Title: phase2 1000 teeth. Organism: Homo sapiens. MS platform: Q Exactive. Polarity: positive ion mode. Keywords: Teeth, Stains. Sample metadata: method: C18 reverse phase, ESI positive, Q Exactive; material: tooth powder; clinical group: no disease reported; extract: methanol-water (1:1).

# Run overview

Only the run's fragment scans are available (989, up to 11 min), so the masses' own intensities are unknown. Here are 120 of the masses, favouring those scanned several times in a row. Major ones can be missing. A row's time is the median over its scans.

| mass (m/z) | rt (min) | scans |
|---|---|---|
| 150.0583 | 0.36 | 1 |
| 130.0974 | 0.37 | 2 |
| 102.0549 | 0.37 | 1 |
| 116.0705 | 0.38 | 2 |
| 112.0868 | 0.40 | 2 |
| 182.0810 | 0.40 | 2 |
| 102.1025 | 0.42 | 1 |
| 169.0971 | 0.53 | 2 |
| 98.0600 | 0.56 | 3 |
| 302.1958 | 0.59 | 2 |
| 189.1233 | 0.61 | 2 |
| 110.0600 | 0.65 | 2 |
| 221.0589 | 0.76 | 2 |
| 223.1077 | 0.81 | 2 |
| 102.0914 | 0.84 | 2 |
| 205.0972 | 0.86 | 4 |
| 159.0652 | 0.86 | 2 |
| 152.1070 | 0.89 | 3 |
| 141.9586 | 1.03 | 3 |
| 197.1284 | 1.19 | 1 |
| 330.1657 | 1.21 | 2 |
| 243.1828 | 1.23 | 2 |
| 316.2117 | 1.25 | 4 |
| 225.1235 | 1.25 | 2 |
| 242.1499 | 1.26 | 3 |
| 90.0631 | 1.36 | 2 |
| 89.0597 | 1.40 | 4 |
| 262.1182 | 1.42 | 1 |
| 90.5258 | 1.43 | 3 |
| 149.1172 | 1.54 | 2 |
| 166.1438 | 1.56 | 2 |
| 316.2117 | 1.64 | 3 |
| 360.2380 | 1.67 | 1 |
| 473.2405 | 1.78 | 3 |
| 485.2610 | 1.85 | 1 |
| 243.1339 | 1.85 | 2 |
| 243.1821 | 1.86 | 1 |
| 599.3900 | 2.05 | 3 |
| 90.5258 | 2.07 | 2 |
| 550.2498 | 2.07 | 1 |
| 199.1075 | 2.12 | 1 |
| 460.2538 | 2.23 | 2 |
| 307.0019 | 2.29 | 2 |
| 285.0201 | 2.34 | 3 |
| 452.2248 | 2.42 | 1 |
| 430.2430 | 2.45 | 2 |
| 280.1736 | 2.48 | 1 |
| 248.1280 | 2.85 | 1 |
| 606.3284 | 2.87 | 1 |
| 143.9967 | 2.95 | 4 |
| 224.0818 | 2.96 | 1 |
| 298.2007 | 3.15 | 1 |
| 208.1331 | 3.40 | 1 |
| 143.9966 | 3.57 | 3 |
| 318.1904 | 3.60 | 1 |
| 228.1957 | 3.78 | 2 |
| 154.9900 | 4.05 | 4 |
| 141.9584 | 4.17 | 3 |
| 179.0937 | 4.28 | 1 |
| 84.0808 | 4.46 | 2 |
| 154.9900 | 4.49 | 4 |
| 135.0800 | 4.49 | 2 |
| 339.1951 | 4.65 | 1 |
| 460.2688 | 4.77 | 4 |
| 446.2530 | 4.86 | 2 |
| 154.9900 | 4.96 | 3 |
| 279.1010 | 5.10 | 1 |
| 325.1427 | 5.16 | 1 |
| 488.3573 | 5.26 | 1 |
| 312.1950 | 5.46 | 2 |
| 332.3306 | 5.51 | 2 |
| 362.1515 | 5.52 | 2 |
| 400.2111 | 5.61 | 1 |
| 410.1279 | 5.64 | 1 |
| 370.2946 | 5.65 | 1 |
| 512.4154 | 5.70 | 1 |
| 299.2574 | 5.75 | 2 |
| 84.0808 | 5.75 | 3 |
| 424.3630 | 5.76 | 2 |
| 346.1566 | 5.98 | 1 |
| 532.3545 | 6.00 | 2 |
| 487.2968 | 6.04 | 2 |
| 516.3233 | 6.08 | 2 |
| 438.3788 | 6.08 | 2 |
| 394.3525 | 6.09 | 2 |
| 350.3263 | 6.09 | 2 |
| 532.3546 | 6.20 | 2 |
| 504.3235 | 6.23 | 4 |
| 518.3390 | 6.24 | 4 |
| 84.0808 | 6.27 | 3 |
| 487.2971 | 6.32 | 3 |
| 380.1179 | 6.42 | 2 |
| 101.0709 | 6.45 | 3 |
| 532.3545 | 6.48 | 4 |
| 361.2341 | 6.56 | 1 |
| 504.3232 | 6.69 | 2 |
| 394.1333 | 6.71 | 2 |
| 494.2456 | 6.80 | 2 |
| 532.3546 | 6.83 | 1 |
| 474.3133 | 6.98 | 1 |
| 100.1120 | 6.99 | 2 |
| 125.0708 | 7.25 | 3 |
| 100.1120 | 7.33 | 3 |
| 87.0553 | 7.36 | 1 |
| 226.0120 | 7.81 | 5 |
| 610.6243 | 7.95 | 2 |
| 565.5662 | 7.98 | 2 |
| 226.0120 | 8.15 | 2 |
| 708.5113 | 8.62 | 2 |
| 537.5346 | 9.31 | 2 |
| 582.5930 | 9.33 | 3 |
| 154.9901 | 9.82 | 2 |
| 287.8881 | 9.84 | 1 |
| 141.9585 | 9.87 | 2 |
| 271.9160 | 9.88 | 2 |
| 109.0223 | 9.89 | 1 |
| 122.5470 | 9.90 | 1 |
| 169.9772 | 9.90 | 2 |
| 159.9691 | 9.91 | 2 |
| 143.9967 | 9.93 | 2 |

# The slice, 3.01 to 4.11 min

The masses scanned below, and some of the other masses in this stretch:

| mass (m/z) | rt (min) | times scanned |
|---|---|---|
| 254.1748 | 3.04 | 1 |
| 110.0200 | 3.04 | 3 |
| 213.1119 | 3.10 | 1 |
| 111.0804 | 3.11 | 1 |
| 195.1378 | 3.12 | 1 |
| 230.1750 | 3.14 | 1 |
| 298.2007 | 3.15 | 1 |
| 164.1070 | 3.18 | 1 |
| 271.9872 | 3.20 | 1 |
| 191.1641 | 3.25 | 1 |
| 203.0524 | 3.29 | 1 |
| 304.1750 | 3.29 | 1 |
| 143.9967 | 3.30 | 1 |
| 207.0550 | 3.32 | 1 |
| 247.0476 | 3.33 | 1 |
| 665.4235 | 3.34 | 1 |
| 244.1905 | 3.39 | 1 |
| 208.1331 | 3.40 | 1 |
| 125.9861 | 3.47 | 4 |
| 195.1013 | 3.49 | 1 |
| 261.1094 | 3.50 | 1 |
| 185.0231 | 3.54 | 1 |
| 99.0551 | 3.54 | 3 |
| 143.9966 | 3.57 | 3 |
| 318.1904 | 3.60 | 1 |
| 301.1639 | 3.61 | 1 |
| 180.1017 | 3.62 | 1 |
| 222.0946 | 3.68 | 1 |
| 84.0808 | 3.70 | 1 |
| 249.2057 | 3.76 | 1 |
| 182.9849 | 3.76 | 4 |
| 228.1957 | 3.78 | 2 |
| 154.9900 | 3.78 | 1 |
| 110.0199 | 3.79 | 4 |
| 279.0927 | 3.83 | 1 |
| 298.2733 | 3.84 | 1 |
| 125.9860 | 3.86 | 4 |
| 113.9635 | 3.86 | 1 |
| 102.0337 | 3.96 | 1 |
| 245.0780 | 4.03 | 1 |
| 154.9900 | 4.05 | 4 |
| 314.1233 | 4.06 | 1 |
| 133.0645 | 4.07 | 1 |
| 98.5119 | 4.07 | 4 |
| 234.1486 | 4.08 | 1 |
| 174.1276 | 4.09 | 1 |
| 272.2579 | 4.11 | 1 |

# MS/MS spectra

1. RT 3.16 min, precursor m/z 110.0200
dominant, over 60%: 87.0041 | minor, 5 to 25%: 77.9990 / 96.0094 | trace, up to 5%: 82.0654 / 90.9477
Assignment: Reads as inorganic or metal-containing ion. This scan alone may not settle the call.

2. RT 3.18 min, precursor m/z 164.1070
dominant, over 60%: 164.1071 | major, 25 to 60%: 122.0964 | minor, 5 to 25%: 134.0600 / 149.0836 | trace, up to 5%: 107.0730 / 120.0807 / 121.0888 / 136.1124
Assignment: Likely 1-[4-(dimethylamino)phenyl]ethanone, CC(=O)c1ccc(N(C)C)cc1 (C10H13NO, [M+H]+).
Assigned peaks:
  m/z 122.0964 C8H12N+ loss of C2H2O
  m/z 134.0600 C8H8NO+ loss of C2H6
  m/z 149.0836 C9H11NO+•
  m/z 164.1071 precursor
Possible structures for C10H13NO [M+H]+ (probability):
  1-[4-(dimethylamino)phenyl]ethanone, CC(=O)c1ccc(N(C)C)cc1: 72%
  1-[3-(dimethylamino)phenyl]ethanone, CC(=O)c1cccc(N(C)C)c1: 6%
  none of these: 22%

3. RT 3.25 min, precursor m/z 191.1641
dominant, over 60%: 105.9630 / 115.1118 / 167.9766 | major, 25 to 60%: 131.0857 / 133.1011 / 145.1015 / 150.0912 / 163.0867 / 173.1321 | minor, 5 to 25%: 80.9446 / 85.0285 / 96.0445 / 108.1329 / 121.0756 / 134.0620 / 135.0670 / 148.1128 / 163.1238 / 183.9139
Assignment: By mass alone: 115.1118 C7H15O+.

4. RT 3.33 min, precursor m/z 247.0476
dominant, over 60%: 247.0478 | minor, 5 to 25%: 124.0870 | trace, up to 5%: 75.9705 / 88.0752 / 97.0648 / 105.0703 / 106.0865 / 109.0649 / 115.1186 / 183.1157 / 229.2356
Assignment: Ion formula C13H8N2NaO2+; adduct and structure open. This ion alone may not settle the call.

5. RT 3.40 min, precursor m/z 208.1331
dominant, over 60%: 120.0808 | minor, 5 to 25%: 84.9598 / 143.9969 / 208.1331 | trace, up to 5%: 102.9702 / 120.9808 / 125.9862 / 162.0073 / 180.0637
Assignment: Tentative composition C12H18NO2+.
Assigned peaks:
  m/z 120.0808 C8H10N+ loss of C4H8O2
  m/z 208.1331 precursor

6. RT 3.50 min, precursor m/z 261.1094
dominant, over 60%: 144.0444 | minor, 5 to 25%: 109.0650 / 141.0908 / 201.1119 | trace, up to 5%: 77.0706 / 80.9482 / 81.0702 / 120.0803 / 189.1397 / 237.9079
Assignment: By mass alone: 109.0650 C7H9O+.

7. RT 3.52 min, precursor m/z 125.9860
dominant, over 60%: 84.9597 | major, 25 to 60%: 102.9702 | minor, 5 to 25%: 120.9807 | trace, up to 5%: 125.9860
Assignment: Reads as calcium adduct ion (CaC3H4NO2+).

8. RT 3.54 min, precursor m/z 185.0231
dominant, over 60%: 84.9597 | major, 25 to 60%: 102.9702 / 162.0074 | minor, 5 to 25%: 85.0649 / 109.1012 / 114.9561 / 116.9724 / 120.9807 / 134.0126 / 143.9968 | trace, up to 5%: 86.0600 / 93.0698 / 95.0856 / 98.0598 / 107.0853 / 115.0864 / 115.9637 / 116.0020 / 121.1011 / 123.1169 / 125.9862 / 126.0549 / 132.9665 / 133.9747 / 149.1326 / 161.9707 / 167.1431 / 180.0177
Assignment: Reads as calcium adduct ion (CaC5H9N2O3+).

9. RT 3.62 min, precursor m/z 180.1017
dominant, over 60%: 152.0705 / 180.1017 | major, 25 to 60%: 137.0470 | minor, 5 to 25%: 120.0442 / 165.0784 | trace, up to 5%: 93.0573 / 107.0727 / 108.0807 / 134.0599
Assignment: [M+H]+ of C10H13NO2; best candidate, uncertain: ethyl 4-(methylamino)benzoate, CCOC(=O)c1ccc(NC)cc1. Class: Benzene and substituted derivatives.
Assigned peaks:
  m/z 120.0442 C7H6NO+ loss of C3H8O
  m/z 137.0470 C7H7NO2+•
  m/z 152.0705 C8H10NO2+ loss of C2H4
  m/z 165.0784 C9H11NO2+•
  m/z 180.1017 precursor
Possible structures for C10H13NO2 [M+H]+ (probability):
  ethyl 4-(methylamino)benzoate, CCOC(=O)c1ccc(NC)cc1: 54%
  none of these: 46%

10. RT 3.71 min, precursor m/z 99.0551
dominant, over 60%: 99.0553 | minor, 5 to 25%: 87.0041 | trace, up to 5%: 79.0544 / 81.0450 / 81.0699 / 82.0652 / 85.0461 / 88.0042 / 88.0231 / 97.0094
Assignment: Likely formula C4H6N2O ([M+H]+, ion C4H7N2O+).

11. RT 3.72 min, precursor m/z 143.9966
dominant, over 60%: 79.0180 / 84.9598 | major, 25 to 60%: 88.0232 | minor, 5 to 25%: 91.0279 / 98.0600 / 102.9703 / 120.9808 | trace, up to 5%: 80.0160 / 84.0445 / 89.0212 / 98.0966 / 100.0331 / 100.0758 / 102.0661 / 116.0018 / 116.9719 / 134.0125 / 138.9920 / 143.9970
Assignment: Reads as calcium adduct ion (CaC3H6NO3+).

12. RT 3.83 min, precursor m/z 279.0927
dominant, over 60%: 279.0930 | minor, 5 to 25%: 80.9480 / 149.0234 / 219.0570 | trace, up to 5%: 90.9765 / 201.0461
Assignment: Ion formula C18H16OP+; adduct and structure open.

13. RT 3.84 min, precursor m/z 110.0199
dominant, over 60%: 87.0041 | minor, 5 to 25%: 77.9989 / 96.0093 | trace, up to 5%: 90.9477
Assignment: Reads as inorganic or metal-containing ion. This scan alone may not settle the call.

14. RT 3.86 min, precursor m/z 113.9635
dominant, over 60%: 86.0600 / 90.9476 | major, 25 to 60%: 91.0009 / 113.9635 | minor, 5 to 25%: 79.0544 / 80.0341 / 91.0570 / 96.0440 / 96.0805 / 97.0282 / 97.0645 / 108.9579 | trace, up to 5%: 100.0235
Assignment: Unassigned.

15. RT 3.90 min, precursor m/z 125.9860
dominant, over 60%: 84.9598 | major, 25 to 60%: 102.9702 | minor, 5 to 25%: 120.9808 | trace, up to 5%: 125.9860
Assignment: Reads as calcium adduct ion (CaC3H4NO2+).

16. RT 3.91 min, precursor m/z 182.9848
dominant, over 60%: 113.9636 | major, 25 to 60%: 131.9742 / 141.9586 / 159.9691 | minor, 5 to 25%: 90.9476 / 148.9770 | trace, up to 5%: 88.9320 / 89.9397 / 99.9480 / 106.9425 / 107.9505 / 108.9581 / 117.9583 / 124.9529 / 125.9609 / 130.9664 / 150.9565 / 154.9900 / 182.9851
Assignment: Reads as iron adduct ion (FeC5H7N2O2+).

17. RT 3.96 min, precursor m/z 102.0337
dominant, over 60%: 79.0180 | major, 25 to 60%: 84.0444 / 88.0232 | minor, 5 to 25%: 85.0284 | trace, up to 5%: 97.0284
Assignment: Tentative composition C7H4N+. This ion alone may not settle the call. Some main peaks are unassigned, so the spectrum may be mixed.

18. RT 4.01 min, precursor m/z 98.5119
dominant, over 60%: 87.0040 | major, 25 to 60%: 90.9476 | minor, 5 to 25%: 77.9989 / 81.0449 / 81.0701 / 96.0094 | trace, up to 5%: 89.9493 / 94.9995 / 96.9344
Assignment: No confident match or formula.

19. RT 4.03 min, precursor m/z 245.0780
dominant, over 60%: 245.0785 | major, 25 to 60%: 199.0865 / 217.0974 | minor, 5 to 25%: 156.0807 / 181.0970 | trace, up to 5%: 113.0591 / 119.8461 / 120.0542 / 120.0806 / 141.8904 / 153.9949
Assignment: Tentative composition C12H14NaO4+. This scan alone may not settle the call.

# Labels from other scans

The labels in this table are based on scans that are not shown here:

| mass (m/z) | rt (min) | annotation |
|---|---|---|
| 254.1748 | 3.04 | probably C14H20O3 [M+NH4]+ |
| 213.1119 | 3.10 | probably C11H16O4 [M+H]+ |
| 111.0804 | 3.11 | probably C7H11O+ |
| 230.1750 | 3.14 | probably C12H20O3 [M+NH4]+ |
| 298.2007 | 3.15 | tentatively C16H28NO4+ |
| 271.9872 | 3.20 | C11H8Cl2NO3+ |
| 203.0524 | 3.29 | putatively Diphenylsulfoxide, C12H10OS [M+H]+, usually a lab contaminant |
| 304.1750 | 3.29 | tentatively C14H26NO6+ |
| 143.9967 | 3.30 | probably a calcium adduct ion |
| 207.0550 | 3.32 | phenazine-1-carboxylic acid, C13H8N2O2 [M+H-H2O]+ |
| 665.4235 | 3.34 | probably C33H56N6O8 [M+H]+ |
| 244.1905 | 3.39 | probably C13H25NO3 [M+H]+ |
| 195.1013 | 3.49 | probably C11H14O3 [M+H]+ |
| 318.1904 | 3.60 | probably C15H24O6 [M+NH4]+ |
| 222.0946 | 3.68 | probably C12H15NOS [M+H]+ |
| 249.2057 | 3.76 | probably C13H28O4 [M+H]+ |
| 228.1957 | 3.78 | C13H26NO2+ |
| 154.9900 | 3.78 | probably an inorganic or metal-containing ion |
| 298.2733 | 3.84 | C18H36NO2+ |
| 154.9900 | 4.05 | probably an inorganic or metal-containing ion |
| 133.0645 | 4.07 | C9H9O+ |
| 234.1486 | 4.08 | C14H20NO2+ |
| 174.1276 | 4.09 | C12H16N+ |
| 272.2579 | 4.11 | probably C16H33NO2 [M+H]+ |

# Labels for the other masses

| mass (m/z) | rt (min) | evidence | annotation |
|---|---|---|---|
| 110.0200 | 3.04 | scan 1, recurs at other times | probably an inorganic or metal-containing ion (perhaps background, or a peak's tail) |
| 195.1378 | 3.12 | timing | probably [M+H-H2O]+ of the molecule that gives 230.1750 (C12H20O3) |
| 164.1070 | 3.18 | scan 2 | likely 1-[4-(dimethylamino)phenyl]ethanone, C10H13NO [M+H]+ |
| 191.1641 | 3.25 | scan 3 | unknown |
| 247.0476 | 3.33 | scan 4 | probably C13H8N2NaO2+ |
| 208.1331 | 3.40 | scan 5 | tentatively C12H18NO2+ |
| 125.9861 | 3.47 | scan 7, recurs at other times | probably a calcium adduct ion (perhaps background, or a peak's tail) |
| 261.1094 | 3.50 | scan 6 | unknown |
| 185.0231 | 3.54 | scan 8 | probably a calcium adduct ion |
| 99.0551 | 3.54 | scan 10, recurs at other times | probably C4H6N2O [M+H]+ (perhaps background, or a peak's tail) |
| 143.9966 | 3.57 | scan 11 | probably a calcium adduct ion |
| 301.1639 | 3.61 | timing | probably [M+H]+ of the molecule that gives 318.1904 (C15H24O6) |
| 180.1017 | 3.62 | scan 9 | tentatively ethyl 4-(methylamino)benzoate, C10H13NO2 [M+H]+ |
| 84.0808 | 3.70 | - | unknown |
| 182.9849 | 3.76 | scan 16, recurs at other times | probably an iron adduct ion (perhaps background, or a peak's tail) |
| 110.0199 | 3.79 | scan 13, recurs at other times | probably an inorganic or metal-containing ion (perhaps background, or a peak's tail) |
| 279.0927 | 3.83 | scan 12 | probably C18H16OP+ |
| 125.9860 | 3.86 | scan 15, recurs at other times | probably a calcium adduct ion (perhaps background, or a peak's tail) |
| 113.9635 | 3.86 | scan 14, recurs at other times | unknown (perhaps background, or a peak's tail) |
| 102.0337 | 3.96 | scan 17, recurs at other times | tentatively C7H4N+ (the spectrum may be mixed) (perhaps background, or a peak's tail) |
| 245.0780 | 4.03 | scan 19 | tentatively C12H14NaO4+ |
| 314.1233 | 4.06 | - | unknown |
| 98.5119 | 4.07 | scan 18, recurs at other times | unknown (perhaps background, or a peak's tail) |

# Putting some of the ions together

- At 3.14 min, 2 masses probably come from one molecule, C12H20O3: 230.1750 [M+NH4]+ and 195.1378 [M+H-H2O]+.
- At 3.60 min, 2 masses probably come from one molecule, C15H24O6: 318.1904 [M+NH4]+ and 301.1639 [M+H]+.